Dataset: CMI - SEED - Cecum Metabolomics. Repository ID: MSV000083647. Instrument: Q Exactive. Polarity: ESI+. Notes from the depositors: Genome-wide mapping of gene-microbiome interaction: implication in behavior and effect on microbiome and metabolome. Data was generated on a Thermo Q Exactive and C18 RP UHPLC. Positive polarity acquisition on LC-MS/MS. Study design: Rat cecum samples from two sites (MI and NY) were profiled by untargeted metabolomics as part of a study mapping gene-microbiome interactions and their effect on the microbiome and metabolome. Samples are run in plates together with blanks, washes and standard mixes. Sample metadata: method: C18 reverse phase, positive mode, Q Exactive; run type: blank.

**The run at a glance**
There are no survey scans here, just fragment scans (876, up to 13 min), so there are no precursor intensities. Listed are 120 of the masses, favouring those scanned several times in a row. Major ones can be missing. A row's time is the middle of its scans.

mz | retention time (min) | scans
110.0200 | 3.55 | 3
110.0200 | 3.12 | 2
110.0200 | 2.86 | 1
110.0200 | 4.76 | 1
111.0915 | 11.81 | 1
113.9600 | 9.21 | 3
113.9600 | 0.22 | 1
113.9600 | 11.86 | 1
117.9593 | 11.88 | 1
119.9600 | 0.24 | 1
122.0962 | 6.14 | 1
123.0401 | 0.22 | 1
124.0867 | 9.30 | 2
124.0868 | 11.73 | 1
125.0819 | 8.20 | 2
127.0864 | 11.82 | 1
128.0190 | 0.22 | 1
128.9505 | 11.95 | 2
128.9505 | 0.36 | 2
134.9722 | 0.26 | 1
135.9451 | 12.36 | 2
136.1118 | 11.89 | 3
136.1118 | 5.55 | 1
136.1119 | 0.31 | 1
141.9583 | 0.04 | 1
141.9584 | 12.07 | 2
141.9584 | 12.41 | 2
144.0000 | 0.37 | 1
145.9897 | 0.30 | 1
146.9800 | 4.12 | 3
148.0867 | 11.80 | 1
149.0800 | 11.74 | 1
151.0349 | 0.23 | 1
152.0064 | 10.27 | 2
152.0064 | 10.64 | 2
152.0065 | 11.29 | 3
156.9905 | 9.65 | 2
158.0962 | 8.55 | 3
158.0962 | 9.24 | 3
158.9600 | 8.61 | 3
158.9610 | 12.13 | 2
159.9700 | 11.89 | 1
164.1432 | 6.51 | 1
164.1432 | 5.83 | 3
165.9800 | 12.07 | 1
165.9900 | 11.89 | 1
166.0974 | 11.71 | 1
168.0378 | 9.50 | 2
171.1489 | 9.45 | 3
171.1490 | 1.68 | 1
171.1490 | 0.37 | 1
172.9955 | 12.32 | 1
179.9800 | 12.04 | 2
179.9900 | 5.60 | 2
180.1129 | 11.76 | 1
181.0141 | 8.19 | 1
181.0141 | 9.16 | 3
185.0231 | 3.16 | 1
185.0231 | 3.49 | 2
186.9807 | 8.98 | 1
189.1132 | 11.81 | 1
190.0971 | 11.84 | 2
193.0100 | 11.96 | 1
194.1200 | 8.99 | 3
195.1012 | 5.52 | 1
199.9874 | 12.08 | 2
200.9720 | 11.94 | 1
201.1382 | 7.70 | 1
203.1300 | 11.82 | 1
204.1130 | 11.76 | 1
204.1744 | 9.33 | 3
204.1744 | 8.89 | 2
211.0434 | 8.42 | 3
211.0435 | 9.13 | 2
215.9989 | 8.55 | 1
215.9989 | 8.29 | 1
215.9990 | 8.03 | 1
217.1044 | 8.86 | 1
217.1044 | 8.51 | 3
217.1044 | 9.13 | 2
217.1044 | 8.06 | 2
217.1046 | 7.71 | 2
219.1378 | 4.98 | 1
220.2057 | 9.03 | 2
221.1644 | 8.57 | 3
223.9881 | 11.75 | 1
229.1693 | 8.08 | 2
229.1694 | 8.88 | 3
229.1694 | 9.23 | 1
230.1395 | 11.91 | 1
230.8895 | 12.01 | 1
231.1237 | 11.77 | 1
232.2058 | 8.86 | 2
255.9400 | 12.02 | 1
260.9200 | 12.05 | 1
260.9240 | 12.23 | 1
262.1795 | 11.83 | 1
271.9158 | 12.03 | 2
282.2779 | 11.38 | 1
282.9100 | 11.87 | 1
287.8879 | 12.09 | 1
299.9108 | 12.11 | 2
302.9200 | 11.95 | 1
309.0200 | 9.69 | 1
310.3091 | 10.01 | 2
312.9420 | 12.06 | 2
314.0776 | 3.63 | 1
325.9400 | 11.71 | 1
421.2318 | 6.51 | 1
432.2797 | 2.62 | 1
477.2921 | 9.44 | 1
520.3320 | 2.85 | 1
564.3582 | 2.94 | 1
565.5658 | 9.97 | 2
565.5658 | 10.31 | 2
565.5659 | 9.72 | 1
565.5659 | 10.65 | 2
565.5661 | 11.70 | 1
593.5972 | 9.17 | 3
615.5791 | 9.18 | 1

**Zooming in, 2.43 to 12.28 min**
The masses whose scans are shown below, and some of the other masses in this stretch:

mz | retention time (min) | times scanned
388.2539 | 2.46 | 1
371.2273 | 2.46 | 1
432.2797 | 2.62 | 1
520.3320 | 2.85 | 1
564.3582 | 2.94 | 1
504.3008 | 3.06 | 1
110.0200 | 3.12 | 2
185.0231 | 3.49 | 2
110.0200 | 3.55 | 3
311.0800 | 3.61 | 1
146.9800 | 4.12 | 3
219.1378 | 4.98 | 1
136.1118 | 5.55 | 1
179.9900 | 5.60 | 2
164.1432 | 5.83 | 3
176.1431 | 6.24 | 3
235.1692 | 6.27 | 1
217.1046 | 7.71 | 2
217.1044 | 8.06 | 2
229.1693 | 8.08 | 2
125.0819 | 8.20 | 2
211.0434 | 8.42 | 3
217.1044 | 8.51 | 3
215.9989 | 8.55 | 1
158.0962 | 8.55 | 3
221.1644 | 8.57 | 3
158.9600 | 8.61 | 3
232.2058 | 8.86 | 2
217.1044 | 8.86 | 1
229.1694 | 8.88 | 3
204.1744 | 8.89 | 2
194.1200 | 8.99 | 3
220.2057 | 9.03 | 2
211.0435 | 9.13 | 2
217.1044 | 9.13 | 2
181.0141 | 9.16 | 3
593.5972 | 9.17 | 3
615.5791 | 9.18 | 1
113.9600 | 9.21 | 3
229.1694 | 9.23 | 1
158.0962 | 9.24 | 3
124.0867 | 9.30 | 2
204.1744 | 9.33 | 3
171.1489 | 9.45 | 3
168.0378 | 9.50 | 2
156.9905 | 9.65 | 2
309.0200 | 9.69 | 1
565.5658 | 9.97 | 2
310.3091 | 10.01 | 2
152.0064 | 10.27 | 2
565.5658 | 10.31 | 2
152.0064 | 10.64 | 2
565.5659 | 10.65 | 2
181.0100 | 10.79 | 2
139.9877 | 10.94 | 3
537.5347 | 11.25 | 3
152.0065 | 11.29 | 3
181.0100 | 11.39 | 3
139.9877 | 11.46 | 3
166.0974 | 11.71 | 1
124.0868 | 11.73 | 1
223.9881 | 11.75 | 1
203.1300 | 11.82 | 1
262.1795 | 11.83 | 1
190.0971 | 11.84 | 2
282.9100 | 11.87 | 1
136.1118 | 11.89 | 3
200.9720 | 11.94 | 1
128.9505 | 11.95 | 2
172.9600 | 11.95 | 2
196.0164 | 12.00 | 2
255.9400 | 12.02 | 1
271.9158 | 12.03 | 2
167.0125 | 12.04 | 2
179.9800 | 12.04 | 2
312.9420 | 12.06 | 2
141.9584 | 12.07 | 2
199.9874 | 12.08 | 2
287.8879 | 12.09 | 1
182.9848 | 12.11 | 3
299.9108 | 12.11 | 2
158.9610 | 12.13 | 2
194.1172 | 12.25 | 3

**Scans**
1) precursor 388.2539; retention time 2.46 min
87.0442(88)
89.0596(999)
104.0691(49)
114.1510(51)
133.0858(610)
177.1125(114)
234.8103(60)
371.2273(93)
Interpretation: C16H34O9, seen as [M+NH4]+; assigned to Octaethylene glycol, OCCOCCOCCOCCOCCOCCOCCOCCO. Estimated probability 0.90. Class: Organooxygen compounds.
Assigned peaks: 371.2273 C16H35O9+ (loss of NH3); 177.1125 C8H17O4+; 133.0858 C6H13O3+; 89.0596 C4H9O2+; 87.0442 C4H7O2+
Structure candidates for C16H34O9 [M+NH4]+, most likely first: Octaethylene glycol, OCCOCCOCCOCCOCCOCCOCCOCCO (90%); none of these (10%)

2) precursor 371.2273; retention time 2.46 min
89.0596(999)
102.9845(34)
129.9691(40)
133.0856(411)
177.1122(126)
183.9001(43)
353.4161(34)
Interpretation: Comes out with scan 1, and together they fit one molecule, C16H34O9, as [M+NH4]+ there and [M+H]+ here. C16H34O9, seen as [M+H]+; assigned to Octaethylene glycol, OCCOCCOCCOCCOCCOCCOCCOCCO. Estimated probability 0.91. Class: Organooxygen compounds.
Assigned peaks: 177.1122 C8H17O4+ (loss of C8H18O5); 133.0856 C6H13O3+; 89.0596 C4H9O2+
Structure candidates for C16H34O9 [M+H]+, most likely first: Octaethylene glycol, OCCOCCOCCOCCOCCOCCOCCOCCO (91%); none of these (9%)

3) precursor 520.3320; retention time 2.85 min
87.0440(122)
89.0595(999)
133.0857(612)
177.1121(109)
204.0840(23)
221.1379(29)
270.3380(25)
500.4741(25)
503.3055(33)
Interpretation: C22H46O12, seen as [M+NH4]+. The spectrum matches undecaethylene glycol, C(COCCOCCOCCOCCOCCOCCOCCOCCO)OCCOCCO (MSI level 2). Belongs to Organic oxygen compounds > Organooxygen compounds.
Assigned peaks: 503.3055 C22H47O12+ (loss of NH3); 221.1379 C10H21O5+; 177.1121 C8H17O4+; 133.0857 C6H13O3+; 89.0595 C4H9O2+; 87.0440 C4H7O2+

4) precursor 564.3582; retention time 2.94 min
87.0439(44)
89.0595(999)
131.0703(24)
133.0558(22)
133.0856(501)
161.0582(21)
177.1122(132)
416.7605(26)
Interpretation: Formula C24H50O13, ion [M+NH4]+. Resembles dodecaethylene glycol (C(COCCOCCOCCOCCO)OCCOCCOCCOCCOCCOCCOCCO) but not peak for peak; possibly an isomer. (Organic oxygen compounds / Organooxygen compounds).
Assigned peaks: 177.1122 C8H17O4+; 133.0856 C6H13O3+; 131.0703 C6H11O3+; 89.0595 C4H9O2+; 87.0439 C4H7O2+

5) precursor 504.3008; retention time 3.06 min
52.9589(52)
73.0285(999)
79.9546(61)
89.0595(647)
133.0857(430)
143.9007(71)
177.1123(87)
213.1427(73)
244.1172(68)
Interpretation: C21H46NO12+; most likely C21H42O12 as [M+NH4]+. No structure assigned. Estimated probability 0.92. Class: Carboxylic acids and derivatives.
Assigned peaks: 244.1172 C11H18NO5+; 177.1123 C8H17O4+; 133.0857 C6H13O3+; 89.0595 C4H9O2+; 73.0285 C3H5O2+

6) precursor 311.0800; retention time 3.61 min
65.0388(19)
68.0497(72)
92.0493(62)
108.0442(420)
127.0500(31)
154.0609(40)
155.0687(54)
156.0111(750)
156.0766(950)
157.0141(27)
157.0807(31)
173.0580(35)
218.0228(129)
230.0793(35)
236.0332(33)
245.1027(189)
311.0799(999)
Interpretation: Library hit: Sulfadimethoxine; C12H14N4O4S; [M+H]+; COc1cc(NS(=O)(=O)c2ccc(N)cc2)nc(OC)n1. Ambiguous: Sulfadoxine (COc1ncnc(NS(=O)(=O)c2ccc(N)cc2)c1OC) fits too. Compound class: Benzene and substituted derivatives.
Assigned peaks: 311.0799 C12H15N4O4S+ precursor; 245.1027 C12H13N4O2+ (loss of H2O2S); 218.0228 C6H8N3O4S+ (loss of C6H7N); 156.0766 C6H10N3O2+ (loss of C6H5NO2S); 156.0111 C6H6NO2S+ (loss of C6H9N3O2); 154.0609 C6H8N3O2+ (loss of C6H7NO2S); 127.0500 C5H7N2O2+ (loss of C7H8N2O2S); 108.0442 C6H6NO+; 92.0493 C6H6N+; 65.0388 C5H5+

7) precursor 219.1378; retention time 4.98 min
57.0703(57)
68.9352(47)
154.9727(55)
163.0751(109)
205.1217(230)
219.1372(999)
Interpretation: Composition C14H19O2+; not identified further. Estimated probability 0.98.
Assigned peaks: 219.1372 C14H19O2+ precursor; 205.1217 C13H17O2+ (loss of CH2); 163.0751 C10H11O2+ (loss of C4H8); 57.0703 C4H9+ (loss of C10H10O2)
Structure candidates, most likely first: 2-methyl-6-(2-methylpropoxy)-2,3-dihydroinden-1-one, CC(C)COc1ccc2c(c1)C(=O)C(C)C2 as [M+H]+ (6%); 7-tert-butyl-3,4-dihydro-2H-1-benzoxepin-5-one, CC(C)(C)c1ccc2c(c1)C(=O)CCCO2 as [M+H]+ (3%); 2-methoxy-2,5,7,8-tetramethyl-3,4-dihydrochromen-6-ol, COC1(C)CCc2c(C)c(O)c(C)c(C)c2O1 as [M+H-H2O]+ (3%); none of these (88%)

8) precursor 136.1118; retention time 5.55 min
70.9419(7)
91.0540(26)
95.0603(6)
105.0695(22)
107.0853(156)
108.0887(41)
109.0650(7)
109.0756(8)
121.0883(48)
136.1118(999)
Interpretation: Composition C9H14N+; not identified further. Estimated probability 1.00.
Assigned peaks: 136.1118 C9H14N+ precursor; 121.0883 C8H11N+•; 107.0853 C8H11+ (loss of CH3N); 105.0695 C8H9+ (loss of CH5N); 91.0540 C7H7+ (loss of C2H7N)

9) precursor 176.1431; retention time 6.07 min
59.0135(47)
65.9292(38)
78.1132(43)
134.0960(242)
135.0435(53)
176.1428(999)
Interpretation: Composition C12H18N+; not identified further. Estimated probability 0.97.
Assigned peaks: 176.1428 C12H18N+ precursor; 134.0960 C9H12N+ (loss of C3H6)

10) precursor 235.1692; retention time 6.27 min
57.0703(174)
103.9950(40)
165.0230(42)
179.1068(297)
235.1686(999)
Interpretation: C15H23O2+; most likely C15H22O2 as [M+H]+. No structure assigned. Estimated probability 0.91.
Assigned peaks: 235.1686 C15H23O2+ precursor; 179.1068 C11H15O2+ (loss of C4H8); 57.0703 C4H9+ (loss of C11H14O2)
Structure candidates for C15H22O2 [M+H]+, most likely first: 3,5-Ditert-butyl-4-hydroxybenzaldehyde, CC(C)(C)c1cc(C=O)cc(C(C)(C)C)c1O (36%); 3,5-Di-tert-butylsalicylaldehyde, CC(C)(C)c1cc(C=O)c(O)c(C(C)(C)C)c1 (7%); butan-2-yl 4-tert-butylbenzoate, CCC(C)OC(=O)c1ccc(C(C)(C)C)cc1 (4%); none of these (53%)

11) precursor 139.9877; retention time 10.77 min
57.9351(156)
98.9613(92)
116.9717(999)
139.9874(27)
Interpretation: Reads as inorganic or metal-containing ion. Estimated probability 0.80.

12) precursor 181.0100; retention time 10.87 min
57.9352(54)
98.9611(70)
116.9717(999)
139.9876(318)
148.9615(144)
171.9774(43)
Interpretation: Reads as inorganic or metal-containing ion. Estimated probability 0.80.

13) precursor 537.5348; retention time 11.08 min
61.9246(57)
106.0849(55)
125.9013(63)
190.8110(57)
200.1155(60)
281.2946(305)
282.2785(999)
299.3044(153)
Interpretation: [M+H]+ of C34H68N2O2; probably N-[2-(hexadecanoylamino)ethyl]hexadecanamide, CCCCCCCCCCCCCCCC(=O)NCCNC(=O)CCCCCCCCCCCCCCC or a near isomer. Estimated probability 0.72. Class: Fatty Acyls.
Assigned peaks: 299.3044 C18H39N2O+; 282.2785 C18H36NO+; 281.2946 C18H37N2+

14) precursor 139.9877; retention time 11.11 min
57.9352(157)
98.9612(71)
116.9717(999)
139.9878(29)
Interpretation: Reads as inorganic or metal-containing ion. Estimated probability 0.80.

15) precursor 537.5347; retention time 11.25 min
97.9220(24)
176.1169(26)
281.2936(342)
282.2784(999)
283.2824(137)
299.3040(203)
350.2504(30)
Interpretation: [M+H]+ of C34H68N2O2; a weak lead is N-[2-(hexadecanoylamino)ethyl]hexadecanamide, CCCCCCCCCCCCCCCC(=O)NCCNC(=O)CCCCCCCCCCCCCCC or something close to it. Estimated probability 0.53. Class: Fatty Acyls. This scan alone may not settle the call.
Assigned peaks: 282.2784 C18H36NO+

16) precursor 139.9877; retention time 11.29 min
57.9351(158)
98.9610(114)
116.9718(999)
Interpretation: Reads as inorganic or metal-containing ion. Estimated probability 0.80.

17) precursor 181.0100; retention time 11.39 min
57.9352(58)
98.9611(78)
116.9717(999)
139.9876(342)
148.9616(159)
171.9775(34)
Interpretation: Reads as inorganic or metal-containing ion. Estimated probability 0.80.

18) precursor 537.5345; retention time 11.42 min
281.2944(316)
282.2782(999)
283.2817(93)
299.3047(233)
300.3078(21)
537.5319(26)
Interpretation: [M+H]+ of C34H68N2O2; a weak lead is N-[2-(hexadecanoylamino)ethyl]hexadecanamide, CCCCCCCCCCCCCCCC(=O)NCCNC(=O)CCCCCCCCCCCCCCC or something close to it. Estimated probability 0.68. Class: Fatty Acyls.
Assigned peaks: 537.5319 C34H69N2O2+ precursor; 299.3047 C18H39N2O+; 282.2782 C18H36NO+; 281.2944 C18H37N2+

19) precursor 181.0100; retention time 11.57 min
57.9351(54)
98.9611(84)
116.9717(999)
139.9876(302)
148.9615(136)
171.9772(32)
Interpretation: Reads as inorganic or metal-containing ion. Estimated probability 0.80.

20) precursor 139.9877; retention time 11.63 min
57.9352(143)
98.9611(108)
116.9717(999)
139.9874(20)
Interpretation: Reads as inorganic or metal-containing ion. Estimated probability 0.80.

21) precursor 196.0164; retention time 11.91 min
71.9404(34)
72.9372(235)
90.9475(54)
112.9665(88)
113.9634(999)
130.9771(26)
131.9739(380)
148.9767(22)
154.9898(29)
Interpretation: Reads as inorganic or metal-containing ion. Estimated probability 0.80.

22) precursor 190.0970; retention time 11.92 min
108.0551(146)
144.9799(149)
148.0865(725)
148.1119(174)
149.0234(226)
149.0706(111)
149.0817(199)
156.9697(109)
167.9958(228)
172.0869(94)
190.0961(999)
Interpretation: C10H12N3O+; most likely C10H11N3O as [M+H]+. No structure assigned.

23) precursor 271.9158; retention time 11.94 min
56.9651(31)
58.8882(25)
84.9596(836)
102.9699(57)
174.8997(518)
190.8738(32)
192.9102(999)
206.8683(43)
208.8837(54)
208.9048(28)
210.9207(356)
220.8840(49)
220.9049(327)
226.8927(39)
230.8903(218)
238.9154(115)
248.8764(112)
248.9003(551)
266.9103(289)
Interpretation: Reads as inorganic or metal-containing ion. Estimated probability 0.80.

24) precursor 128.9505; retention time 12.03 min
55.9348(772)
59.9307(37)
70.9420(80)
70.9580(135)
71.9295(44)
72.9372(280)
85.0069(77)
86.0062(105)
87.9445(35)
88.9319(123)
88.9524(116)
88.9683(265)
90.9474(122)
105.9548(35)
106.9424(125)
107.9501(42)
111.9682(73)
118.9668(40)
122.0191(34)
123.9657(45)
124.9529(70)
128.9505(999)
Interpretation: Reads as inorganic or metal-containing ion. Estimated probability 0.80.

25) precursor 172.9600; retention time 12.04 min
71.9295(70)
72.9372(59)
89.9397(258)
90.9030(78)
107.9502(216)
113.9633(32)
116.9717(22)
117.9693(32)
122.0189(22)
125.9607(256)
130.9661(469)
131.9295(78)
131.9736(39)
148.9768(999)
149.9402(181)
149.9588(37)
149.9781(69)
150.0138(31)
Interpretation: Reads as inorganic or metal-containing ion. Estimated probability 0.80.

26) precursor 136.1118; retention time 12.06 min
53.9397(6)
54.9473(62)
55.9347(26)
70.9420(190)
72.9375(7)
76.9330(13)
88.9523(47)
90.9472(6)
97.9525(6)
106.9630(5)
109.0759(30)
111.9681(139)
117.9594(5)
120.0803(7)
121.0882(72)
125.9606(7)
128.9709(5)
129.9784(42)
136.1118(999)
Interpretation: Best ion formula, uncertain: C9H14N+.

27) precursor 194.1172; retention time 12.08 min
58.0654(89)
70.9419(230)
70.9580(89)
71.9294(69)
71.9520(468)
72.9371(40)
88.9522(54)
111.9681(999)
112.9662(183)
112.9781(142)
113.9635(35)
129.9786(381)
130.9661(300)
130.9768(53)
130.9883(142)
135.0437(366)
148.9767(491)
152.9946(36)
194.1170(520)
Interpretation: C11H16NO2+; most likely C11H16NO2 as [M]+. No structure assigned. Some main peaks are unassigned, so the spectrum may be mixed.

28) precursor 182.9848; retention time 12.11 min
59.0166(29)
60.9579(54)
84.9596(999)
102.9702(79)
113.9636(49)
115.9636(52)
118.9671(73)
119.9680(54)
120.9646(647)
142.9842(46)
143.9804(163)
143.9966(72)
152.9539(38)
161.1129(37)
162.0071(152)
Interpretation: Reads as inorganic or metal-containing ion. Estimated probability 0.80.

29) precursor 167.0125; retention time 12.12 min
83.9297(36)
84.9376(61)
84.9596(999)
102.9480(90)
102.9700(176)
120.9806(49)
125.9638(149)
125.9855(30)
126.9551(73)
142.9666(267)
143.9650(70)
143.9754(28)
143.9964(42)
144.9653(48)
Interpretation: Reads as inorganic or metal-containing ion. Estimated probability 0.80.

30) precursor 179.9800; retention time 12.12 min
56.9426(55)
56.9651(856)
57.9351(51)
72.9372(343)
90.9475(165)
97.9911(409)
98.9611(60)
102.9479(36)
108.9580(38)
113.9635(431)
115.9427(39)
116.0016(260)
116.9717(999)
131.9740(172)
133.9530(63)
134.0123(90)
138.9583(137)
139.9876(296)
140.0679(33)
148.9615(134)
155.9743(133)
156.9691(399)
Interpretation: Reads as inorganic or metal-containing ion. Estimated probability 0.80.

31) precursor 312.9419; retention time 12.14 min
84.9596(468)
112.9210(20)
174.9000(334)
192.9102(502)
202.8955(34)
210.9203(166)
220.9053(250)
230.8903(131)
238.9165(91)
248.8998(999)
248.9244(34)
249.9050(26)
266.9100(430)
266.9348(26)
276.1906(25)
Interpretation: Reads as inorganic or metal-containing ion. Estimated probability 0.80.

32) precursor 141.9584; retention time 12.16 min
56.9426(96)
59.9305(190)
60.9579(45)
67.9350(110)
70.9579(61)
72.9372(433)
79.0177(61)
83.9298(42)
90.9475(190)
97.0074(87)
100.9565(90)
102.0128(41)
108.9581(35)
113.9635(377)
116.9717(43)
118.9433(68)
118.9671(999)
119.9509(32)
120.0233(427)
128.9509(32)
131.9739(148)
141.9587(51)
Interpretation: Reads as inorganic or metal-containing ion. Estimated probability 0.80.

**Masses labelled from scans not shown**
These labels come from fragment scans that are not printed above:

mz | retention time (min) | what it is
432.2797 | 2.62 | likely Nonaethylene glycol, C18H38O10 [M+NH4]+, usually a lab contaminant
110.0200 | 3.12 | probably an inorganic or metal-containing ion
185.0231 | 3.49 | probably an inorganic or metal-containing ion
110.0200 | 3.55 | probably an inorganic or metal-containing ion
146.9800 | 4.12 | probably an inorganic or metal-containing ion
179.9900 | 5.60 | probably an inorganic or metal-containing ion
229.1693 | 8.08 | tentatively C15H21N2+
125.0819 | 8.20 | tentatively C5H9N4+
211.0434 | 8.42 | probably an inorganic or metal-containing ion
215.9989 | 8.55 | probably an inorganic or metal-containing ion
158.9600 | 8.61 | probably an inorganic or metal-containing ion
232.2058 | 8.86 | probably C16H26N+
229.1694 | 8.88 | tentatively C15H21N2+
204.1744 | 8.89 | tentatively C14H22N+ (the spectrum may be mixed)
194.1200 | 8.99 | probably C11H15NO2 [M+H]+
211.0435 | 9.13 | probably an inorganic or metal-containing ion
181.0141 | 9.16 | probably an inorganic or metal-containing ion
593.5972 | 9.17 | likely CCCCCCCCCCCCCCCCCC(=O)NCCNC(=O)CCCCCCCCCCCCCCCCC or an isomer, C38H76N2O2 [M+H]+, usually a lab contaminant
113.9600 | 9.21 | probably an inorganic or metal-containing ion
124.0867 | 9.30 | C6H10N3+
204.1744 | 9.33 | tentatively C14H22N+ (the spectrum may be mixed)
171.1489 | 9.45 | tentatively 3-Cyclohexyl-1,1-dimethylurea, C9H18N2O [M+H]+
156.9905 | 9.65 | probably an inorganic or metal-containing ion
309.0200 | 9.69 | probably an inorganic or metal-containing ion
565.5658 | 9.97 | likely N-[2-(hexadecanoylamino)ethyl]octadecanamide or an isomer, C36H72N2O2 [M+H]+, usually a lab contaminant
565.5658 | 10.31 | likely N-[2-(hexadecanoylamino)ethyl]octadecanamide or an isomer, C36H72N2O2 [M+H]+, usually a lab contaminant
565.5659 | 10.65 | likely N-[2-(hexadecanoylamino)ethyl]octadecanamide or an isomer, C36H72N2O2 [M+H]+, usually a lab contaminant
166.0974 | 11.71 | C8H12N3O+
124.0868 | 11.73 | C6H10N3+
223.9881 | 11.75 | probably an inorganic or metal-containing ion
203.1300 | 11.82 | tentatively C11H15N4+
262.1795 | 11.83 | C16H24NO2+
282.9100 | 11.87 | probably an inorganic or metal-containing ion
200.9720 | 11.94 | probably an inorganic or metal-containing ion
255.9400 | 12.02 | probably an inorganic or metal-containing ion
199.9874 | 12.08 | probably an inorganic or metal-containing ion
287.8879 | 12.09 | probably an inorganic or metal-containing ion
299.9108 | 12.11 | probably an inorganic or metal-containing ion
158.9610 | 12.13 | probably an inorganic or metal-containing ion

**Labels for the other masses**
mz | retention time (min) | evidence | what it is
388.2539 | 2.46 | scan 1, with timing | probably [M+NH4]+ of the molecule that gives 371.2273 (Octaethylene glycol), usually a lab contaminant
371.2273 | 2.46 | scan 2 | Octaethylene glycol, C16H34O9 [M+H]+, usually a lab contaminant
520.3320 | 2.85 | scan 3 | putatively undecaethylene glycol, C22H46O12 [M+NH4]+, usually a lab contaminant
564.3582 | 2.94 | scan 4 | tentatively dodecaethylene glycol or an isomer, C24H50O13 [M+NH4]+, usually a lab contaminant
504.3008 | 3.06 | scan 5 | probably C21H42O12 [M+NH4]+
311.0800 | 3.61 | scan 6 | putatively Sulfadimethoxine or an isomer, C12H14N4O4S [M+H]+, often an added standard
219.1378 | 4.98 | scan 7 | C14H19O2+
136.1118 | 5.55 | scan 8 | C9H14N+
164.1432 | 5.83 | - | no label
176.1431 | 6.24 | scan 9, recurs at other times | C12H18N+ (perhaps background, or a peak's tail)
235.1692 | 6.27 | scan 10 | probably C15H22O2 [M+H]+
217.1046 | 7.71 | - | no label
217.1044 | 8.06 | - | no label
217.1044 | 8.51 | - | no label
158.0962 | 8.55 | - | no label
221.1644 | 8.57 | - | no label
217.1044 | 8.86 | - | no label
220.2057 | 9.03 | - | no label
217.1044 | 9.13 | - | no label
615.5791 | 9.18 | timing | probably [M+Na]+ of the molecule that gives 593.5972 (C38H76N2O2), usually a lab contaminant
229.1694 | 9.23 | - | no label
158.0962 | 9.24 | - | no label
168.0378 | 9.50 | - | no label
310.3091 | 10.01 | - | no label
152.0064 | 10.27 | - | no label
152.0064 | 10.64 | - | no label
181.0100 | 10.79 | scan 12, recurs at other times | probably an inorganic or metal-containing ion (perhaps background, or a peak's tail)
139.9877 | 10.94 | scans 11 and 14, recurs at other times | probably an inorganic or metal-containing ion (perhaps background, or a peak's tail)
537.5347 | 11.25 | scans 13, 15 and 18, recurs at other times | likely N-[2-(hexadecanoylamino)ethyl]hexadecanamide or an isomer, C34H68N2O2 [M+H]+, usually a lab contaminant (perhaps background, or a peak's tail)
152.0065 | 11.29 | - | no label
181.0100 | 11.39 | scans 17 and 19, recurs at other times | probably an inorganic or metal-containing ion (perhaps background, or a peak's tail)
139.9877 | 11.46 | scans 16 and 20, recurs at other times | probably an inorganic or metal-containing ion (perhaps background, or a peak's tail)
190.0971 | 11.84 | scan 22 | probably C10H11N3O [M+H]+
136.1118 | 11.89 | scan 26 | tentatively C9H14N+
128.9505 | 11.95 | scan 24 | probably an inorganic or metal-containing ion
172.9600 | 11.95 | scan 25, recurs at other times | probably an inorganic or metal-containing ion (perhaps background, or a peak's tail)
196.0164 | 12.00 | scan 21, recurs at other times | probably an inorganic or metal-containing ion (perhaps background, or a peak's tail)
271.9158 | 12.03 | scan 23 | probably an inorganic or metal-containing ion
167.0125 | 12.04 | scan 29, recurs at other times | probably an inorganic or metal-containing ion (perhaps background, or a peak's tail)
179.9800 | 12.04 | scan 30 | probably an inorganic or metal-containing ion
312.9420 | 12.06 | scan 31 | probably an inorganic or metal-containing ion
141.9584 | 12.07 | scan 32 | probably an inorganic or metal-containing ion
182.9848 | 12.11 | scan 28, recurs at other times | probably an inorganic or metal-containing ion (perhaps background, or a peak's tail)
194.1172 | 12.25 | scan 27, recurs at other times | probably C11H16NO2 [M]+ (the spectrum may be mixed) (perhaps background, or a peak's tail)

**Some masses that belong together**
- At 2.46 min, 2 masses probably come from one molecule, Octaethylene glycol (C16H34O9), usually a lab contaminant: 371.2273 [M+H]+ and 388.2539 [M+NH4]+.
- At 9.17 min, 2 masses probably come from one molecule, likely CCCCCCCCCCCCCCCCCC(=O)NCCNC(=O)CCCCCCCCCCCCCCCCC or an isomer (C38H76N2O2), usually a lab contaminant: 593.5972 [M+H]+ and 615.5791 [M+Na]+.